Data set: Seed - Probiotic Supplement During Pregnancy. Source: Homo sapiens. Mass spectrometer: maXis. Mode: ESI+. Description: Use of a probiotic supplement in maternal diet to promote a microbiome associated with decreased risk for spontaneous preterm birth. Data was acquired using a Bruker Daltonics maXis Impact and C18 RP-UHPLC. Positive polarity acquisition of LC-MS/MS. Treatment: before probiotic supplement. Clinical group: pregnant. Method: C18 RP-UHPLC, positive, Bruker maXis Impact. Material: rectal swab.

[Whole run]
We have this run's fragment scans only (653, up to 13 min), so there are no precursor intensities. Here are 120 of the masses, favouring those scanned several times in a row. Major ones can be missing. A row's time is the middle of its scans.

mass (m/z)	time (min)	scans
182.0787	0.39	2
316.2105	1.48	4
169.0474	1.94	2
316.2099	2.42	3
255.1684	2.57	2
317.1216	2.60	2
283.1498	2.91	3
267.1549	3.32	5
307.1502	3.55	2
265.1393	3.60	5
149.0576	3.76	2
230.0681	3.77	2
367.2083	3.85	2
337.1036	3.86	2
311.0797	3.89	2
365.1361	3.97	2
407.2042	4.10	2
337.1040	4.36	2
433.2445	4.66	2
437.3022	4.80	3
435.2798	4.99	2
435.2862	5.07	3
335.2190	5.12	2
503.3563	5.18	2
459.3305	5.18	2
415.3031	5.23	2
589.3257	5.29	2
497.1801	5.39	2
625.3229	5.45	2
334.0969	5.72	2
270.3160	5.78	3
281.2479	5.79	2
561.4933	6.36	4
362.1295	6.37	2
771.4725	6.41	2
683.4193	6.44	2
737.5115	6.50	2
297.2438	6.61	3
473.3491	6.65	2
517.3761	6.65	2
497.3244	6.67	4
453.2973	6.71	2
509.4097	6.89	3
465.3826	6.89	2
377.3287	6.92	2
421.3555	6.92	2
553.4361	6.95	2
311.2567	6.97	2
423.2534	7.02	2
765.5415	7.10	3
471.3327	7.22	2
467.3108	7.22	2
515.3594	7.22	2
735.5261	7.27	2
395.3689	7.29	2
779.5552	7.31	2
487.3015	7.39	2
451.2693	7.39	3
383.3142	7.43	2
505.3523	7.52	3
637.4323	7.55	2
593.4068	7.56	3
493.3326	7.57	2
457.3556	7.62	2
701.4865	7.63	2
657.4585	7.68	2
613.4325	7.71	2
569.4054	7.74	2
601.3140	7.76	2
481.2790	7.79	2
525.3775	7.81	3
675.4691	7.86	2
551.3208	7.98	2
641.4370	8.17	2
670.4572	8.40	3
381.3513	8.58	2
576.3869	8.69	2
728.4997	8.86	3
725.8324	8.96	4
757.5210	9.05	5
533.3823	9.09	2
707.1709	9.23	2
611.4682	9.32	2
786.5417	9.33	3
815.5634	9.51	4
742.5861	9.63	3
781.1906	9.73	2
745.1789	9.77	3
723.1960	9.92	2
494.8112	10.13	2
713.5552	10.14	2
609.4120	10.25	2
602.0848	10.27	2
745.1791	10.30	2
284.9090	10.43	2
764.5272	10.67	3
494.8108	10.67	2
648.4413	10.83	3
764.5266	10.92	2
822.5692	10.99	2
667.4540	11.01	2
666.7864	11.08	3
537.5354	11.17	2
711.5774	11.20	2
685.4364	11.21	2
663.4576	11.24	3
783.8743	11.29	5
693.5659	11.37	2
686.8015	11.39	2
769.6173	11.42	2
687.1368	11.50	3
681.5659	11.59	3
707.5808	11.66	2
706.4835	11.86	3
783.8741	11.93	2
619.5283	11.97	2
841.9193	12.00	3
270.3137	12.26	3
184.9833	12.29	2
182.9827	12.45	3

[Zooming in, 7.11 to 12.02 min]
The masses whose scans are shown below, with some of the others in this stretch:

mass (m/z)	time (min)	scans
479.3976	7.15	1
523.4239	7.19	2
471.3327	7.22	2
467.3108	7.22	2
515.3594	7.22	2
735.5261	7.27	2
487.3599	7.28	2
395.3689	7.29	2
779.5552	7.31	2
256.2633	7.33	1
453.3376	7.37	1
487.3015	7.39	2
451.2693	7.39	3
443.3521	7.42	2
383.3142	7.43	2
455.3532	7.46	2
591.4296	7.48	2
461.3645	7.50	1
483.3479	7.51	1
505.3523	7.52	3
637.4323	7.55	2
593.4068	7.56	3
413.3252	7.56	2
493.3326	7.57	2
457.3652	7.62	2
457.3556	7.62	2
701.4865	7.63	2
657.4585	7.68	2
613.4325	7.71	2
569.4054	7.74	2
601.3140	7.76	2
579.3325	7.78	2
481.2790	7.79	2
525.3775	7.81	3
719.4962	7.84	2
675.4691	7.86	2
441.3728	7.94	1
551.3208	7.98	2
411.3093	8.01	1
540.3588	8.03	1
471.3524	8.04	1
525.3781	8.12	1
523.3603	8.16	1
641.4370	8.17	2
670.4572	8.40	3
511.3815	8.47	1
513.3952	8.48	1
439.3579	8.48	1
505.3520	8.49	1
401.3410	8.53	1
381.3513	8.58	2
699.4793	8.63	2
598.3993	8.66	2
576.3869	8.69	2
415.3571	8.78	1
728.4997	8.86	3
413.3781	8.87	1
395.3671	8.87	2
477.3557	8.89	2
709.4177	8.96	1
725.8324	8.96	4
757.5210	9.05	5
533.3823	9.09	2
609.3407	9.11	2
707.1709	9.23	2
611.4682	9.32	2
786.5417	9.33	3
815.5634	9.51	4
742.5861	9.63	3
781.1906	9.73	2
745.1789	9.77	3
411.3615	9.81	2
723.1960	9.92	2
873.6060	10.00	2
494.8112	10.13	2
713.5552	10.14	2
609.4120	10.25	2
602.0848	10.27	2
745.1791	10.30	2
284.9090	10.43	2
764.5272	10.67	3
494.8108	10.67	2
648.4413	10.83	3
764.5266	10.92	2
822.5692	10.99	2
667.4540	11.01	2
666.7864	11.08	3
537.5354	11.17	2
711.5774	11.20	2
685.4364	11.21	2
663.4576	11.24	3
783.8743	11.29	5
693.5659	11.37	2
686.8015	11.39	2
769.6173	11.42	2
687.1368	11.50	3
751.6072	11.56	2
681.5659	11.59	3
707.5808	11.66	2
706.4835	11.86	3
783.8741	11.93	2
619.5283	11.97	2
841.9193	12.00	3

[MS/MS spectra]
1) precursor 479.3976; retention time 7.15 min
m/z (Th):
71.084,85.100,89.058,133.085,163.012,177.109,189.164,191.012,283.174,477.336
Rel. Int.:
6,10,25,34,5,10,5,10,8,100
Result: Best ion formula, uncertain: C26H55O7+.

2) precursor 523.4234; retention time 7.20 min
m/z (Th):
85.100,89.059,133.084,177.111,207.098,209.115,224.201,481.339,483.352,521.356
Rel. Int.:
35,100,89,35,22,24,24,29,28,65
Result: Likely formula C28H58O8 ([M+H]+, ion C28H59O8+). A better scan would help confirm this. Confidence 0.92.
Chance of each structure for C28H58O8 [M+H]+: CCCCCCCCCCCCCCOCCOCCOCCOCCOCCOCCOCCO, p=0.43; not listed, p=0.57
Assigned peaks: 209.115: C12H17O3+; 207.098: C12H15O3+; 85.100: C6H13+

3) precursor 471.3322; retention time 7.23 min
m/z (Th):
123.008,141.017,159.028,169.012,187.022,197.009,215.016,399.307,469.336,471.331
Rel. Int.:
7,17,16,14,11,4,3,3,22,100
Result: Best ion formula, uncertain: C26H47O7+. Confidence 0.51.
Assigned peaks: 471.331: precursor; 399.307: C23H43O5+; 187.022: C7H7O6+; 169.012: C7H5O5+; 159.028: C6H7O5+; 141.017: C6H5O4+

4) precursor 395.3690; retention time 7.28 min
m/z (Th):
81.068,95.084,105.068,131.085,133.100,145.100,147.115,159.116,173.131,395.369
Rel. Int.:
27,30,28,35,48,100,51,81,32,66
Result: Best ion formula, uncertain: C29H47+. Confidence 0.88. Class: Steroids and steroid derivatives.
Chance of each structure: Ikshusterol, CCC(CCC(C)C1CCC2C3C(O)C=C4CC(O)CCC4(C)C3CCC12C)C(C)C as [M+H-2H2O]+, p=0.19; Stigmast-4-ene-3,6-diol, CCC(CCC(C)C1CCC2C3CC(O)C4=CC(O)CCC4(C)C3CCC12C)C(C)C as [M+H-2H2O]+, p=0.04; CCC(CCC(C)C1CCC2C3C=CC4=CC=CCC4(C)C3CCC12C)C(C)C as [M+H]+, p=0.04; not listed, p=0.73
Assigned peaks: 173.131: C13H17+; 159.116: C12H15+; 147.115: C11H15+; 145.100: C11H13+; 133.100: C10H13+; 131.085: C10H11+; 105.068: C8H9+; 95.084: C7H11+; 81.068: C6H9+

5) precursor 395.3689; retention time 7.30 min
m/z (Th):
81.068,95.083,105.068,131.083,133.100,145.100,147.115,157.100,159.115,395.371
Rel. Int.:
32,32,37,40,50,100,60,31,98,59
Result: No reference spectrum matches. Formula candidates: C29H47+ 0.80. Assuming C29H47+: peaks explained: 159.115 C12H15+, 157.100 C12H13+, 147.115 C11H15+, 145.100 C11H13+, 133.100 C10H13+, 131.083 C10H11+, 105.068 C8H9+, 95.083 C7H11+, 81.068 C6H9+.

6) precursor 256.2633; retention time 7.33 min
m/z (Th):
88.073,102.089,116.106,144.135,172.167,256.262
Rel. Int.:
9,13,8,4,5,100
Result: Likely formula C16H33NO ([M+H]+, ion C16H34NO+). Confidence 1.00.
Chance of each structure for C16H33NO [M+H]+: Palmitamide, CCCCCCCCCCCCCCCC(N)=O, p=0.10; N-methylpentadecanamide, CCCCCCCCCCCCCCC(=O)NC, p=0.06; not listed, p=0.84
Assigned peaks: 256.262: precursor; 172.167: C10H22NO+; 144.135: C8H18NO+; 116.106: C6H14NO+; 102.089: C5H12NO+

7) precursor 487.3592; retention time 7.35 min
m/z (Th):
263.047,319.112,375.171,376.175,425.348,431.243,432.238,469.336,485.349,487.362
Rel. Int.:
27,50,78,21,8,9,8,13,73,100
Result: Composition C25H52NaO7+; not identified further. This ion alone may not settle the call.

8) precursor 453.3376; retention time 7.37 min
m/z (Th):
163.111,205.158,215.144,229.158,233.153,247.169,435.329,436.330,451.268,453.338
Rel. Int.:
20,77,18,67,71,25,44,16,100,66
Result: Composition C30H45O3+; not identified further. A better scan would help confirm this. Confidence 0.92.
Assigned peaks: 247.169: C16H23O2+; 233.153: C15H21O2+; 229.158: C16H21O+; 205.158: C14H21O+; 163.111: C11H15O+

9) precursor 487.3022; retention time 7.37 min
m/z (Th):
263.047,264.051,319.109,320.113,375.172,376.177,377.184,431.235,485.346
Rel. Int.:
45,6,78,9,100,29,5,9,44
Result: Tentatively CC(C)(C)c1cc2c(c(C(C)(C)C)c1)OP(=O)(O)Oc1c(cc(C(C)(C)C)cc1C(C)(C)C)C2 (C29H43O4P, [M+H]+). Confidence 0.56.
Chance of each structure for C29H43O4P [M+H]+: CC(C)(C)c1cc2c(c(C(C)(C)C)c1)OP(=O)(O)Oc1c(cc(C(C)(C)C)cc1C(C)(C)C)C2, p=0.56; not listed, p=0.44
Assigned peaks: 431.235: C25H36O4P+; 377.184: C21H30O4P+; 375.172: C21H28O4P+; 319.109: C17H20O4P+

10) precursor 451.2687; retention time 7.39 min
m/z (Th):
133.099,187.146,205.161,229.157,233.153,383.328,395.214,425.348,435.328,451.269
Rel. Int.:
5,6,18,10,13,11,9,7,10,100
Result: Best ion formula, uncertain: C25H39O7+.

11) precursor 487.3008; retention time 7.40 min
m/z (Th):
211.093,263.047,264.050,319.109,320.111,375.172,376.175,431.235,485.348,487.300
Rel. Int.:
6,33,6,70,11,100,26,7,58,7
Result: Tentatively CC(C)(C)c1cc2c(c(C(C)(C)C)c1)OP(=O)(O)Oc1c(cc(C(C)(C)C)cc1C(C)(C)C)C2 (C29H43O4P, [M+H]+). Confidence 0.56.
Chance of each structure for C29H43O4P [M+H]+: CC(C)(C)c1cc2c(c(C(C)(C)C)c1)OP(=O)(O)Oc1c(cc(C(C)(C)C)cc1C(C)(C)C)C2, p=0.56; not listed, p=0.44
Assigned peaks: 431.235: C25H36O4P+; 375.172: C21H28O4P+; 319.109: C17H20O4P+

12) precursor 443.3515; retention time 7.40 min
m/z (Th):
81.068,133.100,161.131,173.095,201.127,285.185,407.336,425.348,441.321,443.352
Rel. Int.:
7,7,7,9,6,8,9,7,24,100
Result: Best ion formula, uncertain: C29H47O3+. Confidence 0.57.
Chance of each structure for C29H46O3 [M+H]+: C=C1C(=CC=C2CCCC3(C)C2CCC3C(C)C=CCCCC(C)(C)O)CC(O)CC1O, p=0.15; 7-dehydroporiferasterol peroxide, CCC(C=CC(C)C1CCC2C1(C)CCC1C23C=CC2(CC(O)CCC12C)OO3)C(C)C, p=0.05; C=C1C(CO)CC(=CC=C2CCCC3(C)C2CCC3C(C)C=CCC(C)OC)CC1OC, p=0.04; not listed, p=0.76
Assigned peaks: 443.352: precursor; 285.185: C19H25O2+; 201.127: C14H17O+; 173.095: C12H13O+; 161.131: C12H17+; 133.100: C10H13+; 81.068: C6H9+

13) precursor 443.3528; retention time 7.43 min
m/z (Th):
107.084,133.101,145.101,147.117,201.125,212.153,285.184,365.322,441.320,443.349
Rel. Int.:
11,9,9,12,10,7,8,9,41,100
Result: Best ion formula, uncertain: C29H47O3+. Confidence 0.80.
Assigned peaks: 443.349: precursor; 285.184: C19H25O2+; 201.125: C14H17O+; 147.117: C11H15+; 145.101: C11H13+; 133.101: C10H13+; 107.084: C8H11+

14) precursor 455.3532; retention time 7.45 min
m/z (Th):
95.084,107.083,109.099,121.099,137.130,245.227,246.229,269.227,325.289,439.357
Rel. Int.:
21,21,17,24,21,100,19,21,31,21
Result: Composition C30H47O3+; not identified further. Confidence 0.94.
Assigned peaks: 325.289: C24H37+; 269.227: C20H29+; 137.130: C10H17+; 121.099: C9H13+; 109.099: C8H13+; 107.083: C8H11+; 95.084: C7H11+

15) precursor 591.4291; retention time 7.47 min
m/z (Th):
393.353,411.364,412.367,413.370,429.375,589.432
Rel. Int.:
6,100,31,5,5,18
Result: Likely formula C35H58O7 ([M+H]+, ion C35H59O7+).

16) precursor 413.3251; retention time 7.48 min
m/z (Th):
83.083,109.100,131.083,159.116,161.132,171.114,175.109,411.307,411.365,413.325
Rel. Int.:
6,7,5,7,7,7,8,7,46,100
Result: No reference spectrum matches. Formula: undetermined. Small ions: 83.083 C6H11+.

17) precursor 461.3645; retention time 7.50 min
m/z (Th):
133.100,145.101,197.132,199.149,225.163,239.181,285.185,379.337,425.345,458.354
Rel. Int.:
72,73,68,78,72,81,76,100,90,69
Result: Likely formula C29H48O4 ([M+H]+, ion C29H49O4+). Confidence 0.74.
Assigned peaks: 379.337: C28H43+; 225.163: C17H21+; 199.149: C15H19+; 197.132: C15H17+; 145.101: C11H13+; 133.100: C10H13+

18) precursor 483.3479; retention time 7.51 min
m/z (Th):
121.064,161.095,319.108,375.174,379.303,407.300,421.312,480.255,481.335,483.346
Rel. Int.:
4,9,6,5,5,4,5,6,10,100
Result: Elutes with scan 17, and together they fit one molecule, C29H48O4, as [M+H]+ there and [M+Na]+ here. That would make the ion C29H48NaO4+.

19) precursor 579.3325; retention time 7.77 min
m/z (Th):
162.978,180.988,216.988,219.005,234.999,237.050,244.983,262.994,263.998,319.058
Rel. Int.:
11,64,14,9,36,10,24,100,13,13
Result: Best ion formula, uncertain: C28H52O10P+. A better scan would help confirm this. Confidence 0.61.
Chance of each structure for C28H51O10P [M+H]+: CCCCOC(=O)CC(C(=O)OCCCC)P(=O)(OCCCC)C(CC(=O)OCCCC)C(=O)OCCCC (in silico), p=0.10; not listed, p=0.90
Assigned peaks: 244.983: C8H6O7P+; 216.988: C7H6O6P+; 180.988: C4H6O6P+; 162.978: C4H4O5P+

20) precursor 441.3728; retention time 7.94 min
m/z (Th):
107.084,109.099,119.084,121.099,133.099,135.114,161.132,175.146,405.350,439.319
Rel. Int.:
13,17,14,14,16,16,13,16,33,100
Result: Likely formula C30H48O2 ([M+H]+, ion C30H49O2+). Confidence 0.96.
Assigned peaks: 405.350: C30H45+; 175.146: C13H19+; 161.132: C12H17+; 135.114: C10H15+; 133.099: C10H13+; 121.099: C9H13+; 119.084: C9H11+; 109.099: C8H13+; 107.084: C8H11+

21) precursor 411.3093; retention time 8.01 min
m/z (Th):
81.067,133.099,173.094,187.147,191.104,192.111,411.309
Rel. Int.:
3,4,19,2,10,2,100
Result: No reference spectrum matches. Formula candidates: C24H43O5+ 0.60. The first would be C24H42O5 as [M+H]+. Assuming C24H43O5+: fragments: 191.104 C12H15O2+, 187.147 C14H19+, 173.094 C12H13O+, 133.099 C10H13+, 81.067 C6H9+.

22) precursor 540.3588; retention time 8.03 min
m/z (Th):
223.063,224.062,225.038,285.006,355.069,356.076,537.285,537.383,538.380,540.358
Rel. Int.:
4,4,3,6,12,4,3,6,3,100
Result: Likely siloxane background ion. A better scan would help confirm this. Confidence 0.93.

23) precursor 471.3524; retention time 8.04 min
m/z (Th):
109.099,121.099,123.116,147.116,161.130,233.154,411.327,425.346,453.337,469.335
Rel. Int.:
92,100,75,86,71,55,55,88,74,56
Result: Best ion formula, uncertain: C30H47O4+. Confidence 0.84.
Assigned peaks: 453.337: C30H45O3+; 411.327: C28H43O2+; 233.154: C15H21O2+; 161.130: C12H17+; 147.116: C11H15+; 123.116: C9H15+; 121.099: C9H13+; 109.099: C8H13+

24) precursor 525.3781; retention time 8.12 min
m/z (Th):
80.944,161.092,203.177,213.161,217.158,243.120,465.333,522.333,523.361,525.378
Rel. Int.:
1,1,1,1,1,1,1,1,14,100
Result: Composition C28H54NaO7+; not identified further. A better scan would help confirm this.

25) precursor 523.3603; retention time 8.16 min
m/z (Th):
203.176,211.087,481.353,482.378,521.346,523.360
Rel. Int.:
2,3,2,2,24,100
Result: Best ion formula, uncertain: C28H52NaO7+. A better scan would help confirm this.

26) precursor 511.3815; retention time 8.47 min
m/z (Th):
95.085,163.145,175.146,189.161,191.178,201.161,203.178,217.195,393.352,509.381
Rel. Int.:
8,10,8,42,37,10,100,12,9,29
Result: Composition C33H51O4+; not identified further. Confidence 1.00.
Assigned peaks: 393.352: C29H45+; 217.195: C16H25+; 203.178: C15H23+; 201.161: C15H21+; 191.178: C14H23+; 189.161: C14H21+; 175.146: C13H19+; 163.145: C12H19+; 95.085: C7H11+

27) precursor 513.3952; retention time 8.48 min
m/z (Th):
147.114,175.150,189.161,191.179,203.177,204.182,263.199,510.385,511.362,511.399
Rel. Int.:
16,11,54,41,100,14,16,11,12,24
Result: Composition C33H53O4+; not identified further. Confidence 1.00. Class: Prenol lipids.
Assigned peaks: 263.199: C17H27O2+; 203.177: C15H23+; 191.179: C14H23+; 189.161: C14H21+; 147.114: C11H15+

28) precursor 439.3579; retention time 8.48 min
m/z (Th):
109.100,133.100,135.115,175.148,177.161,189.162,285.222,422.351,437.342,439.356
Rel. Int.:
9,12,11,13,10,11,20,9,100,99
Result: Composition C30H47O2+; not identified further.

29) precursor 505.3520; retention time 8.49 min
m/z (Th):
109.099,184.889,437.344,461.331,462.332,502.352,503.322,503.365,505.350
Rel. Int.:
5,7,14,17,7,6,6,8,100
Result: Best ion formula, uncertain: C28H50NaO6+. This ion alone may not settle the call.

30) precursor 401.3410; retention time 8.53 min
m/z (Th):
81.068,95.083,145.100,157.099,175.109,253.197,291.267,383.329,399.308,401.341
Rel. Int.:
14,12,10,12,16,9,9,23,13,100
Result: Composition C27H45O2+; not identified further. Confidence 0.99.
Chance of each structure for C27H44O2 [M+H]+: 7-Oxocholesterol, CC(C)CCCC(C)C1CCC2C3C(=O)C=C4CC(O)CCC4(C)C3CCC12C, p=0.26; alfacalcidol, C=C1C(=CC=C2CCCC3(C)C2CCC3C(C)CCCC(C)C)CC(O)CC1O, p=0.10; CC(C)CCCC(C)C1CCC2C3CCC45OC4C(=O)CCC5(C)C3CCC12C, p=0.06; CC(C)CCCC(C)C1CCC2C3C(=O)C=C4CCCC(O)C4(C)C3CCC12C, p=0.04; not listed, p=0.54
Assigned peaks: 401.341: precursor; 383.329: C27H43O+; 291.267: C20H35O+; 175.109: C12H15O+; 157.099: C12H13+; 145.100: C11H13+; 95.083: C7H11+; 81.068: C6H9+

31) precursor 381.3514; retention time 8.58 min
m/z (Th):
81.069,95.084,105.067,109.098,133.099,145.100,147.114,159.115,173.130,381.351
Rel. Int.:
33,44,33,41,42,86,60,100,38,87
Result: Composition C28H45+; not identified further. Confidence 0.97. Class: Steroids and steroid derivatives.
Assigned peaks: 381.351: precursor; 173.130: C13H17+; 159.115: C12H15+; 147.114: C11H15+; 145.100: C11H13+; 133.099: C10H13+; 105.067: C8H9+; 95.084: C7H11+; 81.069: C6H9+

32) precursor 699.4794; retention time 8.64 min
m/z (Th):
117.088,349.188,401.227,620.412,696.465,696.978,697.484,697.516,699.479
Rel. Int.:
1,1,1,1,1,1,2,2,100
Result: Best ion formula, uncertain: C40H68NaO8+. A better scan would help confirm this.

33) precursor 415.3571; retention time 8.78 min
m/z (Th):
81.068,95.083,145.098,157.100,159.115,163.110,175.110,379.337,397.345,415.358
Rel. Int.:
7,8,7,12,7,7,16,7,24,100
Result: Likely formula C28H46O2 ([M+H]+, ion C28H47O2+). A better scan would help confirm this. Confidence 0.84.
Chance of each structure for C28H46O2 [M+H]+: CC(C)C(C)CCC(C)C1CCC2C3C(C=O)=C4CC(O)CCC4(C)C3CCC12C, p=0.11; 7-Ketocampesterol, CC(C)C(C)CCC(C)C1CCC2C3C(=O)C=C4CC(O)CCC4(C)C3CCC12C, p=0.06; CC(CCCC(C)(C)C)C1CCC2C3C(=O)C=C4CC(O)CCC4(C)C3CCC12C, p=0.04; CCC(CCCC1CCC2C3C(=O)C=C4CC(O)CCC4(C)C3CCC12C)C(C)C, p=0.04; not listed, p=0.75
Assigned peaks: 415.358: precursor; 397.345: C28H45O+; 379.337: C28H43+; 175.110: C12H15O+; 163.110: C11H15O+; 159.115: C12H15+; 157.100: C12H13+; 145.098: C11H13+; 95.083: C7H11+; 81.068: C6H9+

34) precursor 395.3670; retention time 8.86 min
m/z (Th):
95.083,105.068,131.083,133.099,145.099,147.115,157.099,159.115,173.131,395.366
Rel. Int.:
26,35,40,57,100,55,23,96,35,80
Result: Likely formula C29H50O2 ([M+H-2H2O]+, ion C29H47+). Confidence 0.90. Class: Steroids and steroid derivatives.
Assigned peaks: 395.366: precursor; 173.131: C13H17+; 159.115: C12H15+; 157.099: C12H13+; 147.115: C11H15+; 145.099: C11H13+; 133.099: C10H13+; 131.083: C10H11+; 105.068: C8H9+; 95.083: C7H11+

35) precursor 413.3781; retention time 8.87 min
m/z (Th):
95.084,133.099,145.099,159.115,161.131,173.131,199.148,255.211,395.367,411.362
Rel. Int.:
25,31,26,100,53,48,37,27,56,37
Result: Elutes with scan 34, and the two masses fit one molecule, C29H50O2, as [M+H-2H2O]+ there and [M+H-H2O]+ here. The ion is then C29H49O+.
Assigned peaks: 395.367: C29H47+; 255.211: C19H27+; 199.148: C15H19+; 173.131: C13H17+; 161.131: C12H17+; 159.115: C12H15+; 145.099: C11H13+; 133.099: C10H13+; 95.084: C7H11+

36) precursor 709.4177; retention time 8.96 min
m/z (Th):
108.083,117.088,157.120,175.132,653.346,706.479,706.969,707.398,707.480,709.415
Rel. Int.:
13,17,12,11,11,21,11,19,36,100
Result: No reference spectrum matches. Formula: undetermined. Precursor loses C4H8 to 653.346.

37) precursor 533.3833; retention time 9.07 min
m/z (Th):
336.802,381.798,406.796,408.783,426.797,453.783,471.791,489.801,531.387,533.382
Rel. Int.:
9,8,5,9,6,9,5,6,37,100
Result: Best ion formula, uncertain: C30H54NaO6+. This ion alone may not settle the call.

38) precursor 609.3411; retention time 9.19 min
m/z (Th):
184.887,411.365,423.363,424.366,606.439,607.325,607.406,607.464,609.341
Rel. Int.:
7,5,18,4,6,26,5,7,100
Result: Likely siloxane background ion. A better scan would help confirm this. Confidence 0.93.

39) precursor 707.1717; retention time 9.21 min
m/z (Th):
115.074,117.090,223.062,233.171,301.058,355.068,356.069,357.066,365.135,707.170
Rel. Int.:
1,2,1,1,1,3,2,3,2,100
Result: Likely siloxane background ion. A better scan would help confirm this. Confidence 0.93.

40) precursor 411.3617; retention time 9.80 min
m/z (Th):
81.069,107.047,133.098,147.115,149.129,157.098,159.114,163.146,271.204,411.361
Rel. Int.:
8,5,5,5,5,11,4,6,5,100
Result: Composition C29H47O+; not identified further. Confidence 0.98. Class: Steroids and steroid derivatives.
Chance of each structure for C29H46O [M+H]+: Stigmasta-3,5-dien-7-one, CCC(CCC(C)C1CCC2C3C(=O)C=C4C=CCCC4(C)C3CCC12C)C(C)C, p=0.07; CCC(C=CC(C)C1CCC2C3CC(=O)C4CC=CCC4(C)C3CCC12C)C(C)C, p=0.05; not listed, p=0.88
Assigned peaks: 411.361: precursor; 271.204: C19H27O+; 163.146: C12H19+; 159.114: C12H15+; 157.098: C12H13+; 147.115: C11H15+; 133.098: C10H13+; 107.047: C7H7O+; 81.069: C6H9+

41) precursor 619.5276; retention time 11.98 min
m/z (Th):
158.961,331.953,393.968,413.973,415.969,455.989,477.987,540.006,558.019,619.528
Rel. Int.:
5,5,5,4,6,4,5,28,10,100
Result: Best ion formula, uncertain: C39H71O5+. A better scan would help confirm this.

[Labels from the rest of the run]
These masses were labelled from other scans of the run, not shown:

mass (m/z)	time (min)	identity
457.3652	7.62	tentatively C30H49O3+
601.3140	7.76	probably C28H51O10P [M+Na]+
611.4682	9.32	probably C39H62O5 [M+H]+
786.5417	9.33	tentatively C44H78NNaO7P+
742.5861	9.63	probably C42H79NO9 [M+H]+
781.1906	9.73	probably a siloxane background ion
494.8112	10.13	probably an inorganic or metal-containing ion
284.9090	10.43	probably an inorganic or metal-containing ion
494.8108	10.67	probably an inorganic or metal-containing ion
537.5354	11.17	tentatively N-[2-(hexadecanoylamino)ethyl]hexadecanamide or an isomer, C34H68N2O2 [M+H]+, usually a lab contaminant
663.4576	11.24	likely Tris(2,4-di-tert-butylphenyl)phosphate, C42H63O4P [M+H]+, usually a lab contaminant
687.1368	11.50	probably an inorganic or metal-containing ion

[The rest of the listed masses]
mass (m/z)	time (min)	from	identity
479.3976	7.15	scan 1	tentatively C26H55O7+
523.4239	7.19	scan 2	probably C28H58O8 [M+H]+
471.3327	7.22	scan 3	tentatively C26H47O7+
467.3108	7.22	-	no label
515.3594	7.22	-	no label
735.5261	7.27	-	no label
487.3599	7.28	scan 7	probably C25H52NaO7+
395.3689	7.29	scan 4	tentatively C29H47+
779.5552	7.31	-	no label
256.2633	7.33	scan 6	probably C16H33NO [M+H]+
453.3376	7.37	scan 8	probably C30H45O3+
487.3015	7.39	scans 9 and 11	tentatively CC(C)(C)c1cc2c(c(C(C)(C)C)c1)OP(=O)(O)Oc1c(cc(C(C)(C)C)cc1C(C)(C)C)C2, C29H43O4P [M+H]+, usually a lab contaminant
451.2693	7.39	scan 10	tentatively C25H39O7+
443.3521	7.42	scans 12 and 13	tentatively C29H47O3+
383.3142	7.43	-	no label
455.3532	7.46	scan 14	C30H47O3+
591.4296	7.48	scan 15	probably C35H58O7 [M+H]+
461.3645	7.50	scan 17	probably C29H48O4 [M+H]+
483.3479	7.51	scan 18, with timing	probably [M+Na]+ of the molecule that gives 461.3645 (C29H48O4)
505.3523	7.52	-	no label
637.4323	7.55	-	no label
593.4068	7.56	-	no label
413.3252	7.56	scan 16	no label
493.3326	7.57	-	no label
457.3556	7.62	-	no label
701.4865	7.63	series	likely a PEG-type polymer or detergent, in a series with steps of C2H4O
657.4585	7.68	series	likely a PEG-type polymer or detergent, in a series with steps of C2H4O
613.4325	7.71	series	likely a PEG-type polymer or detergent, in a series with steps of C2H4O
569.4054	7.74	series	likely a PEG-type polymer or detergent, in a series with steps of C2H4O
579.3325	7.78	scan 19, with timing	probably [M+H]+ of the molecule that gives 601.3140 (C28H51O10P)
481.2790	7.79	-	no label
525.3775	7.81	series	likely a PEG-type polymer or detergent, in a series with steps of C2H4O
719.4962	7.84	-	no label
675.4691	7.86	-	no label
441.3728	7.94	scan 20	probably C30H48O2 [M+H]+
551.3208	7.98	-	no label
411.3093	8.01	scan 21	no label
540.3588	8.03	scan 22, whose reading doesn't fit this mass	no label
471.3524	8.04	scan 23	tentatively C30H47O4+
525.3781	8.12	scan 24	probably C28H54NaO7+, in a PEG-type series, so probably a contaminant
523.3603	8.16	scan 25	tentatively C28H52NaO7+
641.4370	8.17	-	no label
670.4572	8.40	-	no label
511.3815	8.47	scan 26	C33H51O4+
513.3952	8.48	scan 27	C33H53O4+
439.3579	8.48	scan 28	probably C30H47O2+
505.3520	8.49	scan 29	tentatively C28H50NaO6+
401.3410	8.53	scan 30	C27H45O2+
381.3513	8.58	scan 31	C28H45+
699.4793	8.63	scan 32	tentatively C40H68NaO8+
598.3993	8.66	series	likely a PEG-type polymer or detergent, in a series with steps of C2H4O
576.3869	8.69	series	likely a PEG-type polymer or detergent, in a series with steps of C2H4O
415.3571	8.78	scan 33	probably C28H46O2 [M+H]+
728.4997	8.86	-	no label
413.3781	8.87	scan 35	C29H49O+
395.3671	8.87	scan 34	probably C29H50O2 [M+H-2H2O]+
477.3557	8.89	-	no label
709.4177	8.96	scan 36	no label
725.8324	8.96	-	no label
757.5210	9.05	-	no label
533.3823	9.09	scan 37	tentatively C30H54NaO6+
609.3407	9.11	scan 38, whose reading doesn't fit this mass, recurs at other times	no label (perhaps background, or a peak's tail)
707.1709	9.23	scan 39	probably a siloxane background ion
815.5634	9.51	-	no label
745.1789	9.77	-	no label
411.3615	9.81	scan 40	C29H47O+
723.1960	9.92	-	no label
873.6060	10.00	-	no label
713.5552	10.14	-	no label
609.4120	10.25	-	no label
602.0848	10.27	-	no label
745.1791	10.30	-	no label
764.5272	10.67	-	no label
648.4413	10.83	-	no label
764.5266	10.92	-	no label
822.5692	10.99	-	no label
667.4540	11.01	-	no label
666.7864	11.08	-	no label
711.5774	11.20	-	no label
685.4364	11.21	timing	probably [M+Na]+ of the molecule that gives 663.4576 (likely Tris(2,4-di-tert-butylphenyl)phosphate), usually a lab contaminant
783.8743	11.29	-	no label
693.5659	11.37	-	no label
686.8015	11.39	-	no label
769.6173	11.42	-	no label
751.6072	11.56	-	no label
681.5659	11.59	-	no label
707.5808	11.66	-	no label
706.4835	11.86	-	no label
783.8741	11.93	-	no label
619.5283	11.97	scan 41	tentatively C39H71O5+
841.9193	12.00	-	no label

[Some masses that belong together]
- At 7.50 min, 2 masses probably come from one molecule, C29H48O4: 461.3645 [M+H]+ and 483.3479 [M+Na]+.
- At 7.76 min, 2 masses probably come from one molecule, C28H51O10P: 601.3140 [M+Na]+ and 579.3325 [M+H]+.
- At 11.24 min, 2 masses probably come from one molecule, likely Tris(2,4-di-tert-butylphenyl)phosphate (C42H63O4P), usually a lab contaminant: 663.4576 [M+H]+ and 685.4364 [M+Na]+.